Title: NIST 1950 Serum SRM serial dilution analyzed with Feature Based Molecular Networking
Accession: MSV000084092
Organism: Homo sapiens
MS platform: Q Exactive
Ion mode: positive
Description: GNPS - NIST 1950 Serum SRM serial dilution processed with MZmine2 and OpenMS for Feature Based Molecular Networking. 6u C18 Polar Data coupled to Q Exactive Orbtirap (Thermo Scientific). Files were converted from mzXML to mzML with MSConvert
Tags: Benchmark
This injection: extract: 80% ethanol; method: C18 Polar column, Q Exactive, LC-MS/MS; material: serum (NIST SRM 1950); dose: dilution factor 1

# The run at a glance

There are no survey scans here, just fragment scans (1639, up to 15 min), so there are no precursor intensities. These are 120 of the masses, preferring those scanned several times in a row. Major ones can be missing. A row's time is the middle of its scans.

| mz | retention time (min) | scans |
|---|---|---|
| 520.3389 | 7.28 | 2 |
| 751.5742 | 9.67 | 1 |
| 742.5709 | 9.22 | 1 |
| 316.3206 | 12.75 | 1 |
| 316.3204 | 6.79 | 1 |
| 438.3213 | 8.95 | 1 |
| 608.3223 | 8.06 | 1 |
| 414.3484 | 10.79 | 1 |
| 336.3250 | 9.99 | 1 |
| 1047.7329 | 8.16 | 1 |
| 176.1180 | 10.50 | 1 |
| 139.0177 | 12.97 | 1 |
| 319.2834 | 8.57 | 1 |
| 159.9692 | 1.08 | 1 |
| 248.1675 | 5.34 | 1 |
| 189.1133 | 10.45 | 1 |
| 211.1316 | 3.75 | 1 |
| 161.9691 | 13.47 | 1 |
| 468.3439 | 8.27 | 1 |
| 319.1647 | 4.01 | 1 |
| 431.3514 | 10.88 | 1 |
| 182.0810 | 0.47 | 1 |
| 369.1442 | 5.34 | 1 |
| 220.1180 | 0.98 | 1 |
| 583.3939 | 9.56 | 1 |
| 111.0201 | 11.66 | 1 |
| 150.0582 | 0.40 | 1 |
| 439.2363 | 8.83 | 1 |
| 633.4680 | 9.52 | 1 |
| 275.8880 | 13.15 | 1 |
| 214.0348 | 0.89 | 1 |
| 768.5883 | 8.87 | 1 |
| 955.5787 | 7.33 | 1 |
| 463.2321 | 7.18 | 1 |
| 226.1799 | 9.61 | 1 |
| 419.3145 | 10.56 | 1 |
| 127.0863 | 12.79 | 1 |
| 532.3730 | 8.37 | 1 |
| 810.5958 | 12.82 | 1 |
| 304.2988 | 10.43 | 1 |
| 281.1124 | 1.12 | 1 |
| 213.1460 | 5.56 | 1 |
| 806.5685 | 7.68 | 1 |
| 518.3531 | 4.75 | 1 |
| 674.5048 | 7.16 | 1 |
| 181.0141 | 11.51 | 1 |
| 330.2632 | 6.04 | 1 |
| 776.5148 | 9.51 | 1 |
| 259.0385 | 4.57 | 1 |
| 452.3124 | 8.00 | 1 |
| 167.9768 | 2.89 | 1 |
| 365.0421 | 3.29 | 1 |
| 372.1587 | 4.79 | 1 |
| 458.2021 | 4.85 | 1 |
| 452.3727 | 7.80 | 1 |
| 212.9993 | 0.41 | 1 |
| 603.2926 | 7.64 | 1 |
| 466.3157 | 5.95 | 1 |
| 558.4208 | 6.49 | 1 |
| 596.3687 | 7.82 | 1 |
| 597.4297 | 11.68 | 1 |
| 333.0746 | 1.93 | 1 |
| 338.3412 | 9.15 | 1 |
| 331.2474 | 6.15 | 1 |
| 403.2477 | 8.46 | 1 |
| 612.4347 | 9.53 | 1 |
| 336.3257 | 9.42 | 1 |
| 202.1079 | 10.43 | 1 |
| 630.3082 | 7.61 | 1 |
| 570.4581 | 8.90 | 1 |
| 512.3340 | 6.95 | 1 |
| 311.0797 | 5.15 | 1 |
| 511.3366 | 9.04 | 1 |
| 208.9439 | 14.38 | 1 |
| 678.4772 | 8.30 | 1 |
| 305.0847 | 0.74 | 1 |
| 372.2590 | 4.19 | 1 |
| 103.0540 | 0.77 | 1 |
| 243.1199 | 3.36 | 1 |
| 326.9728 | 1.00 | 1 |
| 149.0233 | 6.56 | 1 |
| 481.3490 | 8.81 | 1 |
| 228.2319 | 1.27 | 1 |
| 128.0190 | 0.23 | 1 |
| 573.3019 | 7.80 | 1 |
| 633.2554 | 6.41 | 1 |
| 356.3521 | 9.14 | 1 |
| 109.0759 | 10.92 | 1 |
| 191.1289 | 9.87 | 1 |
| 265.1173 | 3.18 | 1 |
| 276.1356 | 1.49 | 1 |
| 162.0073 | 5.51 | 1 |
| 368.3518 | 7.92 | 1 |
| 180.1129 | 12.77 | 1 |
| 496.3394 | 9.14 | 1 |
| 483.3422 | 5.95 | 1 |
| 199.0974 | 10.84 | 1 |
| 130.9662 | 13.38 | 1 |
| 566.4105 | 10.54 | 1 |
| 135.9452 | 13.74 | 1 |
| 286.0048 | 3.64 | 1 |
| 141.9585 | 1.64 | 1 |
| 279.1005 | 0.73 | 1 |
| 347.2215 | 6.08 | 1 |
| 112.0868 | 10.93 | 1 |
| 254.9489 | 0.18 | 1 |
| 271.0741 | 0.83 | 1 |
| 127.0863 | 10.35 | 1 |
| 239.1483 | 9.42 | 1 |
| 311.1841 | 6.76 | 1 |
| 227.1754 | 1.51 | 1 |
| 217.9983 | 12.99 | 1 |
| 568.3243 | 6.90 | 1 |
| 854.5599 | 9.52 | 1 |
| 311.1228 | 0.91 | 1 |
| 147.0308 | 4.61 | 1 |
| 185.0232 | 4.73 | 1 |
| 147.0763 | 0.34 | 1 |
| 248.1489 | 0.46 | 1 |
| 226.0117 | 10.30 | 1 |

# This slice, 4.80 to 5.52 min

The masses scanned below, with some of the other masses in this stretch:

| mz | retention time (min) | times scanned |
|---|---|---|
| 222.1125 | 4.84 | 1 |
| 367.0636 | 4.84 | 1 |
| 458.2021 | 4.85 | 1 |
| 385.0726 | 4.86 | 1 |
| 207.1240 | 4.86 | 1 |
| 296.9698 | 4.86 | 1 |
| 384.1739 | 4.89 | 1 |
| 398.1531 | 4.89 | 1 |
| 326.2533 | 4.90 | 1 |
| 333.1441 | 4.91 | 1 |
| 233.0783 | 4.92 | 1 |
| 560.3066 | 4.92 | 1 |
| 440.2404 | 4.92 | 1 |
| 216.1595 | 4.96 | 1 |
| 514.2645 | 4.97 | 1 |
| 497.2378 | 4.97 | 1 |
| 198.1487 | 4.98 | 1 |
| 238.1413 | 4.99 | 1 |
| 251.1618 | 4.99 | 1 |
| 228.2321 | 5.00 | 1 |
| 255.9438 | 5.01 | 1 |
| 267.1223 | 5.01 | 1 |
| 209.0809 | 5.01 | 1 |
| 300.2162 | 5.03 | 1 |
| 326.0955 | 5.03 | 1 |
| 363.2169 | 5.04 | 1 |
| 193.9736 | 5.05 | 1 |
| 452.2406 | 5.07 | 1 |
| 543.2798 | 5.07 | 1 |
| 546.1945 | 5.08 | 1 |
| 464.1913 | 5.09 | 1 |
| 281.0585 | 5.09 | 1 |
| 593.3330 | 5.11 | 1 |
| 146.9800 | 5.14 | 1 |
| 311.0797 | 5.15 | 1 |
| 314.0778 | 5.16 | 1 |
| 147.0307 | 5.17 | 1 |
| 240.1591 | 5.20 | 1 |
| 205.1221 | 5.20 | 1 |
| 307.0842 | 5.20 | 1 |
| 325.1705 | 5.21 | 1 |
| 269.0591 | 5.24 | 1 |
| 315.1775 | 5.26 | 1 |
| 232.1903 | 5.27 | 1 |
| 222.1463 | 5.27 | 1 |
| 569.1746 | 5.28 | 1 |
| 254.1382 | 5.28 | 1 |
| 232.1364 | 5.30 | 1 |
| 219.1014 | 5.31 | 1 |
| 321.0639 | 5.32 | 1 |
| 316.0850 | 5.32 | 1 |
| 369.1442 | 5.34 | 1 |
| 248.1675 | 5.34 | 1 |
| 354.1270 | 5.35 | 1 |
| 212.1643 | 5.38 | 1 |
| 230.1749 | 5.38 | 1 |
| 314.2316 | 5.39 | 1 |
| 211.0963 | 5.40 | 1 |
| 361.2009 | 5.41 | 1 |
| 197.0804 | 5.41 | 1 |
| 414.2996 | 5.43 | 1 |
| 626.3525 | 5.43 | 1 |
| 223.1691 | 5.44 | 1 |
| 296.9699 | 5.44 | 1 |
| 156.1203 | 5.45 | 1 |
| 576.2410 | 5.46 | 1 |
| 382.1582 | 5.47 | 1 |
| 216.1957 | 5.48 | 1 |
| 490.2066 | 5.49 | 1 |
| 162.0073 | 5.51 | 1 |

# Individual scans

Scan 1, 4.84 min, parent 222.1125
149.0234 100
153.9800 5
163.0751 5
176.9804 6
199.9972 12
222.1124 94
Ion formula probably C12H16NO3+.
Annotated peaks: 149.0234: C8H5O3+ loss of C4H11N; 163.0751: C10H11O2+ loss of C2H5NO; 222.1124: precursor

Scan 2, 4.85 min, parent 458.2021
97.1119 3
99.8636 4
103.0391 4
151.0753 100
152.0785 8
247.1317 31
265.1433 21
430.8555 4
Likely formula C21H28O10 ([M+NH4]+, ion C21H32NO10+).
Annotated peaks: 103.0391: C4H7O3+; 151.0753: C9H11O2+; 247.1317: C15H19O3+; 265.1433: C15H21O4+ loss of C6H11NO6
Ranked candidates for C21H28O10 [M+NH4]+: gamma-CEHC glucuronide, Cc1c(OC2OC(C(=O)O)C(O)C(O)C2O)cc2c(c1C)OC(C)(CCC(=O)O)CC2 (0.22); not listed (0.78)

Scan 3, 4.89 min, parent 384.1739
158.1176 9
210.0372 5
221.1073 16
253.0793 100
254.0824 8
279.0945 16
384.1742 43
Neutral formula C21H25N3O2S ([M+H]+); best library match Quetiapine, SMILES OCCOCCN1CCN(C2=Nc3ccccc3Sc3ccccc32)CC1.
Annotated peaks: 158.1176: C8H16NO2+; 210.0372: C13H8NS+ (piece *C1=Nc2ccccc2Sc2ccccc21); 221.1073: C15H13N2+ loss of C6H13NO2S; 253.0793: C15H13N2S+ loss of C6H13NO2; 279.0945: C17H15N2S+ loss of C4H11NO2; 384.1742: precursor

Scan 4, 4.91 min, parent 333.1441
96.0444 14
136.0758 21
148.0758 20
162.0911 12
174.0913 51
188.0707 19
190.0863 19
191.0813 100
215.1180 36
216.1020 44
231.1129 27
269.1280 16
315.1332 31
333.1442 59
Likely formula C17H20N2O5 ([M+H]+, ion C17H21N2O5+).
Annotated peaks: 96.0444: C5H6NO+; 136.0758: C8H10NO+ loss of C9H11NO4; 148.0758: C9H10NO+ loss of C8H11NO4; 162.0911: C10H12NO+ loss of C7H9NO4; 174.0913: C11H12NO+ loss of C6H9NO4; 188.0707: C11H10NO2+ loss of C6H11NO3; 190.0863: C11H12NO2+ loss of C6H9NO3; 191.0813: C10H11N2O2+ loss of C7H10O3; 215.1180: C13H15N2O+ loss of C4H6O4; 216.1020: C13H14NO2+ loss of C4H7NO3; 231.1129: C13H15N2O2+ loss of C4H6O3; 269.1280: C16H17N2O2+ loss of CH2O2 + H2O; 315.1332: C17H19N2O4+ loss of H2O; 333.1442: precursor

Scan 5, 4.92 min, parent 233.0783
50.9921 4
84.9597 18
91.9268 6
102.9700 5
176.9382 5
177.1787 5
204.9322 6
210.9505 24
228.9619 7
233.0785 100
Reads as inorganic or metal-containing ion.

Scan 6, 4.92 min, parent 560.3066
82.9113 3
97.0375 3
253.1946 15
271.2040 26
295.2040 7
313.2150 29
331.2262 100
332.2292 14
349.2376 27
Likely formula C27H42O11 ([M+NH4]+, ion C27H46NO11+). Likely class: Steroids and steroid derivatives.
Annotated peaks: 253.1946: C19H25+; 331.2262: C21H31O3+; 349.2376: C21H33O4+
Ranked candidates for C27H42O11 [M+NH4]+: Cortolone-3-glucuronide, CC12CC(OC3OC(C(=O)O)C(O)C(O)C3O)CCC1CCC1C2C(=O)CC2(C)C1CCC2(O)C(O)CO (0.44); CC12CCC(OC3OC(C(=O)O)C(O)C(O)C3O)CC1CCC1C2C(=O)CC2(C)C1CCC2(O)C(O)CO (0.18); not listed (0.38)

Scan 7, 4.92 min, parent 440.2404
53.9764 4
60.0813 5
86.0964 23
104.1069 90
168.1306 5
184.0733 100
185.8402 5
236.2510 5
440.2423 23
A weak lead: PC 11:0, C19H38NO8P, [M+H]+.
Annotated peaks: 60.0813: C3H10N+; 86.0964: C5H12N+; 104.1069: C5H14NO+; 184.0733: C5H15NO4P+; 440.2423: precursor

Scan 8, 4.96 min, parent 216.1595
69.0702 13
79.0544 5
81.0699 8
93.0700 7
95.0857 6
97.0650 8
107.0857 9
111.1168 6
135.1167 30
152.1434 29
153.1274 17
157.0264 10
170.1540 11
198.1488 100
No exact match. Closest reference: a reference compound, CCCC(C)CC(CN)CC(=O)O ([M+H]+ 188.1645), shifted by +27.9949 (+CO). 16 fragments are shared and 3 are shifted. That gives C11H21NO3 ([M+H]+). The link is tentative.
Annotated peaks: 69.0702: C5H9+ loss of C6H13NO3; 79.0544: C6H7+; 81.0699: C6H9+ loss of C5H13NO3; 93.0700: C7H9+; 95.0857: C7H11+ loss of C4H11NO3; 97.0650: C6H9O+ loss of C5H13NO2; 107.0857: C8H11+; 111.1168: C8H15+ loss of C3H7NO3; 135.1167: C10H15+; 152.1434: C10H18N+ loss of CH2O2 + H2O; 153.1274: C10H17O+ loss of CH5NO2; 170.1540: C10H20NO+ loss of CH2O2; 198.1488: C11H20NO2+ loss of H2O

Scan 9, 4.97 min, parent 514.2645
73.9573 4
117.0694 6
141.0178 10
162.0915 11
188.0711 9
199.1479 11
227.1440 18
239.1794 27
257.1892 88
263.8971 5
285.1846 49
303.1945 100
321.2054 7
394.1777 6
The ion is C25H40NO10+. Another ion of the same compound would help confirm this.
Annotated peaks: 117.0694: C9H9+; 141.0178: C6H5O4+; 162.0915: C10H12NO+; 188.0711: C11H10NO2+; 199.1479: C15H19+; 239.1794: C18H23+; 257.1892: C18H25O+; 285.1846: C19H25O2+; 303.1945: C19H27O3+; 321.2054: C19H29O4+ loss of C6H11NO6

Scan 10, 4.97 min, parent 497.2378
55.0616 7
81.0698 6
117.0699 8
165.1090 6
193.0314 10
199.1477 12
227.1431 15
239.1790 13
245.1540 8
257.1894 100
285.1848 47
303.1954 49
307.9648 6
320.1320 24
Likely formula C25H36O10 ([M+H]+, ion C25H37O10+).
Annotated peaks: 81.0698: C6H9+; 117.0699: C9H9+; 199.1477: C15H19+; 227.1431: C16H19O+; 239.1790: C18H23+; 245.1540: C16H21O2+; 257.1894: C18H25O+; 285.1848: C19H25O2+; 303.1954: C19H27O3+ loss of C6H10O7

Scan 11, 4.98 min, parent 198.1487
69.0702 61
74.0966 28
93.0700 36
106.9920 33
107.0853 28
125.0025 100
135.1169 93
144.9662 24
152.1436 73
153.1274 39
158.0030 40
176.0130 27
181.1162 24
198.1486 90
Elutes with scan 8, and the two masses fit one molecule, C11H21NO3, as [M+H]+ there and [M+H-H2O]+ here. The ion is then C11H20NO2+.
Annotated peaks: 69.0702: C5H9+ loss of C6H11NO2; 74.0966: C4H12N+ loss of C7H8O2; 93.0700: C7H9+ loss of C4H11NO2; 107.0853: C8H11+ loss of C3H9NO2; 135.1169: C10H15+ loss of CH5NO2; 152.1436: C10H18N+ loss of CH2O2; 153.1274: C10H17O+ loss of CH3NO; 198.1486: precursor

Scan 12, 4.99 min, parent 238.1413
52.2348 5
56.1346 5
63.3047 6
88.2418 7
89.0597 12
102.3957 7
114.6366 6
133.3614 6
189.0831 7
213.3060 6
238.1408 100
Comes out with scan 8, and the two masses fit one molecule, C11H21NO3, as [M+H]+ there and [M+Na]+ here. That would make the ion C11H21NNaO3+.

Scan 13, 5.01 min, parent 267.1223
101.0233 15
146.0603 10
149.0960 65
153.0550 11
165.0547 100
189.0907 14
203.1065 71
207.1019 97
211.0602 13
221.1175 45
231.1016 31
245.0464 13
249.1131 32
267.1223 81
Ion formula probably C14H19O5+.
Annotated peaks: 101.0233: C4H5O3+ loss of C10H14O2; 149.0960: C10H13O+ loss of C4H6O4; 153.0550: C8H9O3+ loss of C6H10O2; 165.0547: C9H9O3+ loss of C5H10O2; 189.0907: C12H13O2+ loss of C2H6O3; 203.1065: C13H15O2+ loss of CH2O2 + H2O; 207.1019: C12H15O3+ loss of C2H4O2; 211.0602: C10H11O5+ loss of C4H8; 221.1175: C13H17O3+ loss of CH2O2; 231.1016: C14H15O3+ loss of 2 H2O; 249.1131: C14H17O4+ loss of H2O; 267.1223: precursor

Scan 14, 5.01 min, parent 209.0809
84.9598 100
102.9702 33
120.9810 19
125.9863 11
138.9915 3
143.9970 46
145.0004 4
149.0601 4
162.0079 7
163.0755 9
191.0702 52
Ion formula probably C11H13O4+. The call may need more than this one scan. Much of the strong signal is not assigned to this ion.

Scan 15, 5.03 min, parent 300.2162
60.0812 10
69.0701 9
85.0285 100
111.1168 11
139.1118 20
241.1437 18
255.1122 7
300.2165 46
CAR 9:1, C16H29NO4, [M+H]+; acylcarnitine by its class-specific fragments.
Annotated peaks: 60.0812: C3H10N+; 69.0701: C5H9+; 85.0285: C4H5O2+; 111.1168: C8H15+ loss of C8H15NO4; 139.1118: C9H15O+ loss of C7H15NO3; 241.1437: C13H21O4+ loss of C3H9N; 300.2165: precursor

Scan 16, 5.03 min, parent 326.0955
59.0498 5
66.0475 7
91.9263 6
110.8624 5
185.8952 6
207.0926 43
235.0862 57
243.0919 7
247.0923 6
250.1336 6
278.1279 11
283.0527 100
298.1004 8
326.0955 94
Ion formula probably C17H16N3O2S+.
Annotated peaks: 59.0498: C3H7O+; 207.0926: C14H11N2+ loss of C3H5NO2S; 235.0862: C15H11N2O+ loss of C2H5NOS; 243.0919: C17H11N2+; 250.1336: C16H16N3+ loss of CO2S; 278.1279: C17H16N3O+ loss of OS; 283.0527: C15H11N2O2S+ loss of C2H5N; 298.1004: C16H16N3OS+ loss of CO; 326.0955: precursor

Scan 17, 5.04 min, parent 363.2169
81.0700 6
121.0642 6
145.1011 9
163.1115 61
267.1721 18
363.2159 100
The ion is C21H31O5+.
Annotated peaks: 81.0700: C6H9+; 121.0642: C8H9O+; 145.1011: C11H13+; 163.1115: C11H15O+; 363.2159: precursor
Ranked candidates for C21H30O5 [M+H]+: COC1(C(=O)O)CCC2C3CCC4=CC(=O)CCC4(C)C3C(O)CC21C (0.22); CC(=O)C1C(O)C(O)C2C3CCC4=CC(=O)CCC4(C)C3C(O)CC12C (0.03); not listed (0.75)

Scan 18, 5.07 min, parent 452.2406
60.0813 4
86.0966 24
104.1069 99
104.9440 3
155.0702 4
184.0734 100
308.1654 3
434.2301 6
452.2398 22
Likely formula C20H38NO8P ([M+H]+, ion C20H39NO8P+).
Annotated peaks: 86.0966: C5H12N+; 104.1069: C5H14NO+; 155.0702: C8H11O3+; 184.0734: C5H15NO4P+; 434.2301: C20H37NO7P+ loss of H2O; 452.2398: precursor

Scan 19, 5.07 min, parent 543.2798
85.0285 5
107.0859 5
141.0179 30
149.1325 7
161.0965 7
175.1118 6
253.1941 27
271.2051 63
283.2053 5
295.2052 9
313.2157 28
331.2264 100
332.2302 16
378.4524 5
Likely formula C27H42O11 ([M+H]+, ion C27H43O11+).
Annotated peaks: 85.0285: C4H5O2+; 107.0859: C8H11+; 141.0179: C6H5O4+; 149.1325: C11H17+; 161.0965: C11H13O+; 175.1118: C12H15O+; 253.1941: C19H25+; 271.2051: C19H27O+; 283.2053: C20H27O+; 295.2052: C21H27O+; 313.2157: C21H29O2+; 331.2264: C21H31O3+
Ranked candidates for C27H42O11 [M+H]+: Cortolone-3-glucuronide, CC12CC(OC3OC(C(=O)O)C(O)C(O)C3O)CCC1CCC1C2C(=O)CC2(C)C1CCC2(O)C(O)CO (0.49); CC12CCC(OC3OC(C(=O)O)C(O)C(O)C3O)CC1CCC1C2C(=O)CC2(C)C1CCC2(O)C(O)CO (0.12); not listed (0.39)

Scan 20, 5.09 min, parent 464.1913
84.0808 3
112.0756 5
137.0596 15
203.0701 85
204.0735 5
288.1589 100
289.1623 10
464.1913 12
Likely formula C23H29NO9 ([M+H]+, ion C23H30NO9+).
Annotated peaks: 112.0756: C6H10NO+; 137.0596: C8H9O2+; 203.0701: C12H11O3+; 288.1589: C17H22NO3+ loss of C6H8O6; 464.1913: precursor
Ranked candidates for C23H29NO9 [M+H]+: COc1cc(C=CC=CC(=O)N2CCCCC2)ccc1OC1OC(C(=O)O)C(O)C(O)C1O (in silico) (0.21); COc1ccc(C=CC=CC(=O)N2CCCCC2)cc1OC1OC(C(=O)O)C(O)C(O)C1O (in silico) (0.03); not listed (0.76)

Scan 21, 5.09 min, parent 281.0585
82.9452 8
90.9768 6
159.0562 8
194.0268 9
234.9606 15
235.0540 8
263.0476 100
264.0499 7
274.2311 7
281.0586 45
Ion formula probably C12H13N2O4S+.
Annotated peaks: 159.0562: C9H7N2O+ loss of C3H6O3S; 194.0268: C9H8NO2S+ loss of C3H5NO2; 235.0540: C11H11N2O2S+ loss of CH2O2; 263.0476: C12H11N2O3S+ loss of H2O; 281.0586: precursor
Ranked candidates for C12H12N2O4S [M+H]+: CN(C1=NC(=O)C(CC(=O)O)S1)c1ccc(O)cc1 (0.11); not listed (0.89)

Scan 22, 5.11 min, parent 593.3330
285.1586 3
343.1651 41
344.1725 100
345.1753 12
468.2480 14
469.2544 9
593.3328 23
Likely formula C33H44N4O6 ([M+H]+, ion C33H45N4O6+).
Annotated peaks: 343.1651: C19H23N2O4+; 344.1725: C19H24N2O4+•; 468.2480: C26H34N3O5+ loss of C7H11NO; 593.3328: precursor
Ranked candidates for C33H44N4O6 [M+H]+: CCC1=C(C)C(Cc2[nH]c(C=C3N=C(CC4NC(=O)C(C)C4CC)C(C)=C3CCC(=O)O)c(CCC(=O)O)c2C)NC1=O (in silico) (0.16); not listed (0.84)

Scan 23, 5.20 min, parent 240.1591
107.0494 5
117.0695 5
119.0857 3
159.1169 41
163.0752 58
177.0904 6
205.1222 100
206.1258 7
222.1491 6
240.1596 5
Likely 2-Hydroxyibuprofen, CC(C(=O)O)c1ccc(CC(C)(C)O)cc1 (C13H18O3, [M+NH4]+).
Annotated peaks: 107.0494: C7H7O+ loss of C6H15NO2; 117.0695: C9H9+; 159.1169: C12H15+; 163.0752: C10H11O2+ (piece *Cc1ccc(C(C)C(=O)O)cc1); 177.0904: C11H13O2+; 205.1222: C13H17O2+ loss of H2O + NH3; 222.1491: C13H20NO2+ loss of H2O; 240.1596: precursor
Ranked candidates for C13H18O3 [M+NH4]+: 2-Hydroxyibuprofen, CC(C(=O)O)c1ccc(CC(C)(C)O)cc1 (0.82); not listed (0.18)

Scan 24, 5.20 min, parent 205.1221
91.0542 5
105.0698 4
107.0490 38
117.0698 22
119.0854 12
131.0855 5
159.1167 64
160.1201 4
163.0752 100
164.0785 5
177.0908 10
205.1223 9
Comes out with scan 23, and together they fit one molecule, C13H18O3, as [M+NH4]+ there and [M+H-H2O]+ here. So this ion is probably C13H17O2+.
Annotated peaks: 91.0542: C7H7+ loss of C6H10O2; 107.0490: C7H7O+ loss of C6H10O; 117.0698: C9H9+ loss of C4H8O2; 119.0854: C9H11+ loss of C4H6O2; 131.0855: C10H11+ loss of C3H6O2; 159.1167: C12H15+ loss of CH2O2; 163.0752: C10H11O2+ loss of C3H6; 177.0908: C11H13O2+ loss of C2H4; 205.1223: precursor

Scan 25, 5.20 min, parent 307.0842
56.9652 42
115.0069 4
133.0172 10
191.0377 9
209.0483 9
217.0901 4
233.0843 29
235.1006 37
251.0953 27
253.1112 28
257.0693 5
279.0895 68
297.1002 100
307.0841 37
Likely calcium adduct ion: CaC14H19O5+.

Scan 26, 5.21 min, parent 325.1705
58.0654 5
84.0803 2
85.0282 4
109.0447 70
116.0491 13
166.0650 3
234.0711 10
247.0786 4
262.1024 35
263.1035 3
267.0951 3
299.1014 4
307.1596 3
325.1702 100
Citalopram, C20H21FN2O, [M+H]+, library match (level 2). SMILES C(CCC1(c2ccc(F)cc2)OCc2cc(C#N)ccc21)N(C)C No standard was run, so an isomer is possible.
Annotated peaks: 109.0447: C7H6F+ fluorobenzyl; 116.0491: C8H6N+; 166.0650: C12H8N+ loss of C8H14FNO; 262.1024: C18H13FN+; 307.1596: C20H20FN2+ loss of H2O; 325.1702: precursor

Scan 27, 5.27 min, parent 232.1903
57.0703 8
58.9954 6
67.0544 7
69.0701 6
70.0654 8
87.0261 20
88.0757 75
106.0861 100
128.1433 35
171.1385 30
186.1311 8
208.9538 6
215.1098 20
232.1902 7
[M+H]+ of C12H25NO3; best candidate, uncertain: N,N-bis(2-hydroxyethyl)octanamide, CCCCCCCC(=O)N(CCO)CCO.
Annotated peaks: 57.0703: C4H9+ loss of C8H17NO3; 67.0544: C5H7+; 69.0701: C5H9+ loss of C7H17NO3; 70.0654: C4H8N+ loss of C8H18O3; 88.0757: C4H10NO+ loss of C8H16O2; 106.0861: C4H12NO2+ loss of C8H14O; 128.1433: C8H18N+ loss of C4H8O3; 171.1385: C10H19O2+ loss of C2H7NO; 232.1902: precursor
Ranked candidates for C12H25NO3 [M+H]+: N,N-bis(2-hydroxyethyl)octanamide, CCCCCCCC(=O)N(CCO)CCO (0.63); not listed (0.37)

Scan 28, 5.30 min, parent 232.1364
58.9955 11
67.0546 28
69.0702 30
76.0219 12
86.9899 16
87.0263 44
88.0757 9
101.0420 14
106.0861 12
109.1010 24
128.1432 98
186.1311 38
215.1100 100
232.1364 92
Likely 2-heptyl-1,3-thiazolidine-4-carboxylic acid, CCCCCCCC1NC(C(=O)O)CS1 (C11H21NO2S, [M+H]+).
Annotated peaks: 58.9955: C2H3S+ loss of C9H19NO2; 67.0546: C5H7+ loss of C6H15NO2S; 69.0702: C5H9+ loss of C6H13NO2S; 76.0219: C2H6NS+ loss of C9H16O2; 86.9899: C3H3OS+ loss of C8H19NO; 87.0263: C4H7S+ loss of C7H15NO2; 88.0757: C4H10NO+ loss of C7H12OS; 101.0420: C5H9S+ loss of C6H13NO2; 106.0861: C4H12NO2+ loss of C7H10S; 109.1010: C8H13+ loss of C3H9NO2S; 128.1432: C8H18N+ loss of C3H4O2S; 186.1311: C10H20NS+ loss of CH2O2; 215.1100: C11H19O2S+ loss of NH3; 232.1364: precursor
Ranked candidates for C11H21NO2S [M+H]+: 2-heptyl-1,3-thiazolidine-4-carboxylic acid, CCCCCCCC1NC(C(=O)O)CS1 (0.70); 2-heptan-3-yl-1,3-thiazolidine-4-carboxylic acid, CCCCC(CC)C1NC(C(=O)O)CS1 (0.03); not listed (0.27)

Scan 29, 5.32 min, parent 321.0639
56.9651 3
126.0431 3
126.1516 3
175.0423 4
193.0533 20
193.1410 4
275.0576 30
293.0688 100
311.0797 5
Likely calcium adduct ion: CaC14H17O6+.

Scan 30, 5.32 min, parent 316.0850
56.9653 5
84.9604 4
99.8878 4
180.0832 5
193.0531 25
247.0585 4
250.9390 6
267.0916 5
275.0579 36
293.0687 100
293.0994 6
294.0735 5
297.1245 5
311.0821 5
Likely calcium adduct ion: CaC15H18NO4+.

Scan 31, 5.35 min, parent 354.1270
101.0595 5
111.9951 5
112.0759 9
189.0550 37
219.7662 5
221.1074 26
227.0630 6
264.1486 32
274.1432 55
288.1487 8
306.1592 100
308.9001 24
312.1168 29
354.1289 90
Precursor loses C2H2O to 312.1168. By mass alone: 112.0759 C6H10NO+, 101.0595 C5H9O2+.

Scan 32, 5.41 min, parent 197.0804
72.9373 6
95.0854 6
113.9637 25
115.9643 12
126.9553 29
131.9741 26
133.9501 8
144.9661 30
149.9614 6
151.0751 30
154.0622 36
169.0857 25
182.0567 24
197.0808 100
Ion formula probably C10H13O4+. The call may need more than this one scan.

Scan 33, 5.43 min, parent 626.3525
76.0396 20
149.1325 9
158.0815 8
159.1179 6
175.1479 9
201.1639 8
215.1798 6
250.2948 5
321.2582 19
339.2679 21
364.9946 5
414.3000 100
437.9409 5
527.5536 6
Likely formula C32H51NO11 ([M+H]+, ion C32H52NO11+).
Annotated peaks: 76.0396: C2H6NO2+; 149.1325: C11H17+; 158.0815: C7H12NO3+; 175.1479: C13H19+; 201.1639: C15H21+; 215.1798: C16H23+; 321.2582: C24H33+; 339.2679: C24H35O+; 414.3000: C26H40NO3+
Ranked candidates for C32H51NO11 [M+H]+: Glycochenodeoxycholic acid 3-glucuronide, CC(CCC(=O)NCC(=O)O)C1CCC2C3C(O)CC4CC(OC5OC(C(=O)O)C(O)C(O)C5O)CCC4(C)C3CCC12C (0.17); CC(CCC(=O)NCC(=O)O)C1CCC2C3CCC4CC(OC5OC(C(=O)O)C(O)C(O)C5O)CCC4(C)C3CC(O)C12C (in silico) (0.12); not listed (0.71)

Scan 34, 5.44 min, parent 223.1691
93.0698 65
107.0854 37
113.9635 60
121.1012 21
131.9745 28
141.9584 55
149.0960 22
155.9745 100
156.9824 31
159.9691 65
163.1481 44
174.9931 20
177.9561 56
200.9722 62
The ion is C14H23O2+. Much of the strong signal is not assigned to this ion.

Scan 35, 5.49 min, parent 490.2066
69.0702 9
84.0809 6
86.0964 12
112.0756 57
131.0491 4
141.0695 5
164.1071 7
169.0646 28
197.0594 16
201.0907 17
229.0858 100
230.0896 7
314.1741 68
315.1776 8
Likely formula C25H31NO9 ([M+H]+, ion C25H32NO9+).
Annotated peaks: 69.0702: C5H9+; 84.0809: C5H10N+; 86.0964: C5H12N+; 112.0756: C6H10NO+; 141.0695: C11H9+; 164.1071: C10H14NO+; 169.0646: C12H9O+; 197.0594: C13H9O2+; 201.0907: C13H13O2+; 229.0858: C14H13O3+; 314.1741: C19H24NO3+ loss of C6H8O6
Ranked candidates for C25H31NO9 [M+H]+: COc1cc(C=CC=CC=CC(=O)N2CCCCC2)ccc1OC1OC(C(=O)O)C(O)C(O)C1O (in silico) (0.15); not listed (0.85)

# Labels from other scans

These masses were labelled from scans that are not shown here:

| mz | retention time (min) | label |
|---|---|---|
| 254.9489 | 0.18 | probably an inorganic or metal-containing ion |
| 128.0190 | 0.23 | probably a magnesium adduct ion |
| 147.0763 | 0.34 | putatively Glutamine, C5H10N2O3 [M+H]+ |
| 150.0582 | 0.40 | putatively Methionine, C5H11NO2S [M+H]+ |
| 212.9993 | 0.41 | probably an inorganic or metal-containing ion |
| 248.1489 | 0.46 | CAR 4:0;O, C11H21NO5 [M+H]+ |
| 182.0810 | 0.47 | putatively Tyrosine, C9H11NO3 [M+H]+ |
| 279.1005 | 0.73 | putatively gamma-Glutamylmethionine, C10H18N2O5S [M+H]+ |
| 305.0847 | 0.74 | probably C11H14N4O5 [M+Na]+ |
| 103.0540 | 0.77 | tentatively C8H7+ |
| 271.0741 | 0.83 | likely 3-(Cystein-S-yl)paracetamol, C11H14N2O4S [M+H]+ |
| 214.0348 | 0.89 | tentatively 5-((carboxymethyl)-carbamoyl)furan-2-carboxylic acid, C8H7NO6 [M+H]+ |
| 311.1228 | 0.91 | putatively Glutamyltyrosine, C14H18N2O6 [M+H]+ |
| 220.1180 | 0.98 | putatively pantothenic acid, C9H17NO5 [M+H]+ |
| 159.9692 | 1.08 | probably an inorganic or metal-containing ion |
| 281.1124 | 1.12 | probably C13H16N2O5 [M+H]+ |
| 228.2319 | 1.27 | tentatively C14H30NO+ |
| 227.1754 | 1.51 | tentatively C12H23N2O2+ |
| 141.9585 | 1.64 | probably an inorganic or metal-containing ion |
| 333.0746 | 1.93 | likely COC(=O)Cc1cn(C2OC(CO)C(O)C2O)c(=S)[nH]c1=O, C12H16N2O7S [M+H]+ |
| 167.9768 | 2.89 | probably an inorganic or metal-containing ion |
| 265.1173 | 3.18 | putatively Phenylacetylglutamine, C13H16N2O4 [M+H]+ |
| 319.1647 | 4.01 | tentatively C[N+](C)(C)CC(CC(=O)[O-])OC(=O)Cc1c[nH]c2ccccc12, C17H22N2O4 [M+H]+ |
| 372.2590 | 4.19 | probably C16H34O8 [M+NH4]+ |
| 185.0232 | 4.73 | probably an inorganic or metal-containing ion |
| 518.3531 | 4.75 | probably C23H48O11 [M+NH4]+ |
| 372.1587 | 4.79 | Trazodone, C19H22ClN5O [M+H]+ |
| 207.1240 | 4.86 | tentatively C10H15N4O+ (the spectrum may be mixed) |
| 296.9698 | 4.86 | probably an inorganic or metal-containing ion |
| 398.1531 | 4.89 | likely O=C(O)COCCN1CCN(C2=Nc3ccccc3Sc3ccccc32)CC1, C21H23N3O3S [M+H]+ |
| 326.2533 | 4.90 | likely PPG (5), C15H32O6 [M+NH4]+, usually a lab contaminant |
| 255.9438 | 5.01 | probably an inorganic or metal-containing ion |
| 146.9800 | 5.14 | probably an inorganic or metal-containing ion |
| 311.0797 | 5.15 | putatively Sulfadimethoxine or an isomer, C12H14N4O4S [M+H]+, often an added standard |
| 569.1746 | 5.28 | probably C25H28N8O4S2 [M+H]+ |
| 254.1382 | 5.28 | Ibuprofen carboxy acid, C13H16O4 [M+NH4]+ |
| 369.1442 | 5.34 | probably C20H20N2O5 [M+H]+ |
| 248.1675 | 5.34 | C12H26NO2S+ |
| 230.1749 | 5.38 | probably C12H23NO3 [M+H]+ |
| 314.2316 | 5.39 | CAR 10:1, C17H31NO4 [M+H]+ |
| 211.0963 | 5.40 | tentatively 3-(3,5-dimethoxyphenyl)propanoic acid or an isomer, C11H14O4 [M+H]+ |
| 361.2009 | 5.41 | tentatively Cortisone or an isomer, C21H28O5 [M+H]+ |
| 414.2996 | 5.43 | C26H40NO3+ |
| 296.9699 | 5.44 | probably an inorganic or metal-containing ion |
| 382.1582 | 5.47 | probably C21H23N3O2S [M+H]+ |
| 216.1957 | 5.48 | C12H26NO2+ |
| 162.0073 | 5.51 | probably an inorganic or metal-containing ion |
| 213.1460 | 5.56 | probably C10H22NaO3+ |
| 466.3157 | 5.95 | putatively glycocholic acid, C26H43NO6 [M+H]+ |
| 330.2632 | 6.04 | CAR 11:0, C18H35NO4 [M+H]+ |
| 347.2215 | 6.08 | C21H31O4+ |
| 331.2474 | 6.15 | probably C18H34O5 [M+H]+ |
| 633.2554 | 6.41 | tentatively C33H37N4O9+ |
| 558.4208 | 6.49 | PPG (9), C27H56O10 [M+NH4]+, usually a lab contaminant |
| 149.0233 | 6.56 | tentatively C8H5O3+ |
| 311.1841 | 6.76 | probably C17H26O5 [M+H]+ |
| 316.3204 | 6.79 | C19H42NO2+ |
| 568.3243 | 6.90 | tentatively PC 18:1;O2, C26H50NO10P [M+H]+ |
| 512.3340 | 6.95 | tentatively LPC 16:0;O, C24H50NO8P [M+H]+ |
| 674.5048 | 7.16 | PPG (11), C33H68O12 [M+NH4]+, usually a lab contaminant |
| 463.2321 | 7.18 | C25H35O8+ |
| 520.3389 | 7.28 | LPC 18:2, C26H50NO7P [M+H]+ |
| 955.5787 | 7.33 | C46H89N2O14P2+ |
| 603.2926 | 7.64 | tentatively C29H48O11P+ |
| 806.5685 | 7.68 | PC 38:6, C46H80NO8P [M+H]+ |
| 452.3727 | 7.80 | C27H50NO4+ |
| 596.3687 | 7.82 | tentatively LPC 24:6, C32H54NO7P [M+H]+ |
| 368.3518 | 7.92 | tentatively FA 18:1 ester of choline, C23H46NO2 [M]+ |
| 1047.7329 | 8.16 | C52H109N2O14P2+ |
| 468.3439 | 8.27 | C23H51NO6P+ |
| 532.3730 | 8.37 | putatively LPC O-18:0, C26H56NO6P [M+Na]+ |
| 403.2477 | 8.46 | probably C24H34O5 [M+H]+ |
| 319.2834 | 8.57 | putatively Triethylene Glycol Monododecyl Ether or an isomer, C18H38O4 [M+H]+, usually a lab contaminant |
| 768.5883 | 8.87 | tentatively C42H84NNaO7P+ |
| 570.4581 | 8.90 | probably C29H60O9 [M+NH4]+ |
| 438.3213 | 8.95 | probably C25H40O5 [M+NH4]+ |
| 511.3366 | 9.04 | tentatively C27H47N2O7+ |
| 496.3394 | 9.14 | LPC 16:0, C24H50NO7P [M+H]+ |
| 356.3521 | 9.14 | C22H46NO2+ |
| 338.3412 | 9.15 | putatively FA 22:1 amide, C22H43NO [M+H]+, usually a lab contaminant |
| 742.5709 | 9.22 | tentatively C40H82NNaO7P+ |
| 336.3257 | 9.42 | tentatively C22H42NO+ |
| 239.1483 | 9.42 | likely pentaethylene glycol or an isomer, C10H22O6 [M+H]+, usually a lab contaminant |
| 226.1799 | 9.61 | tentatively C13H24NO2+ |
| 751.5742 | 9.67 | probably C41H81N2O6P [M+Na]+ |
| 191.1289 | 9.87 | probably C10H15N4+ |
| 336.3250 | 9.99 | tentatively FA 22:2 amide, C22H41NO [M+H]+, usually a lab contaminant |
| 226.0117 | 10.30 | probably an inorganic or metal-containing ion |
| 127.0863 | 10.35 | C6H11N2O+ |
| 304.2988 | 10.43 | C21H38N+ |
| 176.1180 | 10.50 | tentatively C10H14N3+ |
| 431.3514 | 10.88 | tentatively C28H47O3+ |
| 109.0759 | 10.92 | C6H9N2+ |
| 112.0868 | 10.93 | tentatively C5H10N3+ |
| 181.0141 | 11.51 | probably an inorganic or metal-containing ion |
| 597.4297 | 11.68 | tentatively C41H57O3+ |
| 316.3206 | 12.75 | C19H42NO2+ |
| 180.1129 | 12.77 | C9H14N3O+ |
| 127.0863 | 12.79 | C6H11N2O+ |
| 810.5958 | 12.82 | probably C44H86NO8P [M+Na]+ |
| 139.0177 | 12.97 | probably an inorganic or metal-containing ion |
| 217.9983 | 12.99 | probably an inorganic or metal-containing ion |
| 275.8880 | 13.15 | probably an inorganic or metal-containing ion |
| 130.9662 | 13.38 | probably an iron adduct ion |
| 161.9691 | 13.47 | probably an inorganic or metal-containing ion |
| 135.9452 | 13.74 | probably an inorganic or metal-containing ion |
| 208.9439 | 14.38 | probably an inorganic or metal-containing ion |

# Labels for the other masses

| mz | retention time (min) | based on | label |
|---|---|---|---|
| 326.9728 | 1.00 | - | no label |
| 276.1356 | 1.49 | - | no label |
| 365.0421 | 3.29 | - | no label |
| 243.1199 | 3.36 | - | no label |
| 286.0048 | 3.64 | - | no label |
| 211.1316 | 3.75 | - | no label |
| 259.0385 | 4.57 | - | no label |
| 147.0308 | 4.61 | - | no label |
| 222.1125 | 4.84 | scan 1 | tentatively C12H16NO3+ |
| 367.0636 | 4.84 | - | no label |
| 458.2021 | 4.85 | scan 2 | probably C21H28O10 [M+NH4]+ |
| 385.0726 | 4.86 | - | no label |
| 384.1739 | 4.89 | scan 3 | putatively Quetiapine, C21H25N3O2S [M+H]+ |
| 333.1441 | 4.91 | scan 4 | probably C17H20N2O5 [M+H]+ |
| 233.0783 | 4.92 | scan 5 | probably an inorganic or metal-containing ion |
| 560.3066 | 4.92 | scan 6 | probably C27H42O11 [M+NH4]+ |
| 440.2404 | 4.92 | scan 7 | tentatively PC 11:0, C19H38NO8P [M+H]+ |
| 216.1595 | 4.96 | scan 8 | probably C11H21NO3 [M+H]+ |
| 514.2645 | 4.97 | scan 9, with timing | probably [M+NH4]+ of the molecule that gives 497.2378 (C25H36O10) |
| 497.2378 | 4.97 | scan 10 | probably C25H36O10 [M+H]+ |
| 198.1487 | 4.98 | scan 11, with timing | probably [M+H-H2O]+ of the molecule that gives 216.1595 (C11H21NO3) |
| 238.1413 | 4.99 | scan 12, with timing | probably [M+Na]+ of the molecule that gives 216.1595 (C11H21NO3) |
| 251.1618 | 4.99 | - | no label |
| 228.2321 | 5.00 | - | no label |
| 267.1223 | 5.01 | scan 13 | tentatively C14H19O5+ |
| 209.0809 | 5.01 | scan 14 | tentatively C11H13O4+ (the spectrum may be mixed) |
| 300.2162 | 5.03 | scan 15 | CAR 9:1, C16H29NO4 [M+H]+ |
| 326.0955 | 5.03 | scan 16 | tentatively C17H16N3O2S+ |
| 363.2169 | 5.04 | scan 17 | C21H31O5+ |
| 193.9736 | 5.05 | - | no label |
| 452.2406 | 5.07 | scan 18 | probably C20H38NO8P [M+H]+ |
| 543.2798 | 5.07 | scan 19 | probably C27H42O11 [M+H]+ |
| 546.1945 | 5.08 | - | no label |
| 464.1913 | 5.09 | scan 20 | probably C23H29NO9 [M+H]+ |
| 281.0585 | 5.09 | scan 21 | tentatively C12H13N2O4S+ |
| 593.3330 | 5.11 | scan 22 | probably C33H44N4O6 [M+H]+ |
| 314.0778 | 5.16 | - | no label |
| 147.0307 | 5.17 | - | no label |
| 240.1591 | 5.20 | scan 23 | likely 2-Hydroxyibuprofen, C13H18O3 [M+NH4]+ |
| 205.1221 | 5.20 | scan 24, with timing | probably [M+H-H2O]+ of the molecule that gives 240.1591 (likely 2-Hydroxyibuprofen) |
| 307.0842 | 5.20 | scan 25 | probably a calcium adduct ion |
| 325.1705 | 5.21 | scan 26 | putatively Citalopram, C20H21FN2O [M+H]+ |
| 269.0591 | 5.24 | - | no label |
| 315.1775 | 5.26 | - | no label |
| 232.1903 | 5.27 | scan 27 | tentatively N,N-bis(2-hydroxyethyl)octanamide, C12H25NO3 [M+H]+, usually a lab contaminant |
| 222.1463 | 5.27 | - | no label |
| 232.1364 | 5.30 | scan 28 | likely 2-heptyl-1,3-thiazolidine-4-carboxylic acid, C11H21NO2S [M+H]+ |
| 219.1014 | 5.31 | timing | probably [M+H-H2O]+ of the molecule that gives 254.1382 (Ibuprofen carboxy acid) |
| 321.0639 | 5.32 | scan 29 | probably a calcium adduct ion |
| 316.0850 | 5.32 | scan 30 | probably a calcium adduct ion |
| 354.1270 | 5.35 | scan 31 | no label |
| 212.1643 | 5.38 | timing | probably [M+H-H2O]+ of the molecule that gives 230.1749 (C12H23NO3) |
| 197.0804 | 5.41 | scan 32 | tentatively C10H13O4+ |
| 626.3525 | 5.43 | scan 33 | probably C32H51NO11 [M+H]+ |
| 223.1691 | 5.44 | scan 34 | probably C14H23O2+ (the spectrum may be mixed) |
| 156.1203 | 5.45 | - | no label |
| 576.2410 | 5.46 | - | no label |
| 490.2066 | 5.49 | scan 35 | probably C25H31NO9 [M+H]+ |
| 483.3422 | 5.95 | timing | probably [M+NH4]+ of the molecule that gives 466.3157 (putatively glycocholic acid) |
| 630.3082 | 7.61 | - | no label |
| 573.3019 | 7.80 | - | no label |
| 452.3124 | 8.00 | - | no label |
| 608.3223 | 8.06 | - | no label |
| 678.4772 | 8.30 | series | likely a PEG-type polymer or detergent, one of a series 44.026 Da apart in neutral mass |
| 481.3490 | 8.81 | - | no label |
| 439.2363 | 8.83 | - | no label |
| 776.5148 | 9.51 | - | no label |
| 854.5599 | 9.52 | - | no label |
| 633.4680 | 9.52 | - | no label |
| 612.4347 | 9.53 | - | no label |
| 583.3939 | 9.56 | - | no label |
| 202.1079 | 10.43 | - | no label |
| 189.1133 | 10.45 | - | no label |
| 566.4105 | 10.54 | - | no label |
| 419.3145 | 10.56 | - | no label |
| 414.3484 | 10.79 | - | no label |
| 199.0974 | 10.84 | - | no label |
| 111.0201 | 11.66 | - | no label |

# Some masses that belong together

- At 4.96 min, 3 masses probably come from one molecule, C11H21NO3: 216.1595 [M+H]+, 238.1413 [M+Na]+ and 198.1487 [M+H-H2O]+.
- At 4.97 min, 2 masses probably come from one molecule, C25H36O10: 497.2378 [M+H]+ and 514.2645 [M+NH4]+.
- At 5.20 min, 2 masses probably come from one molecule, likely 2-Hydroxyibuprofen (C13H18O3): 240.1591 [M+NH4]+ and 205.1221 [M+H-H2O]+.
- At 5.28 min, 2 masses probably come from one molecule, Ibuprofen carboxy acid (C13H16O4): 254.1382 [M+NH4]+ and 219.1014 [M+H-H2O]+.
- At 5.38 min, 2 masses probably come from one molecule, C12H23NO3: 230.1749 [M+H]+ and 212.1643 [M+H-H2O]+.
- At 5.95 min, 2 masses probably come from one molecule, putatively glycocholic acid (C26H43NO6): 466.3157 [M+H]+ and 483.3422 [M+NH4]+.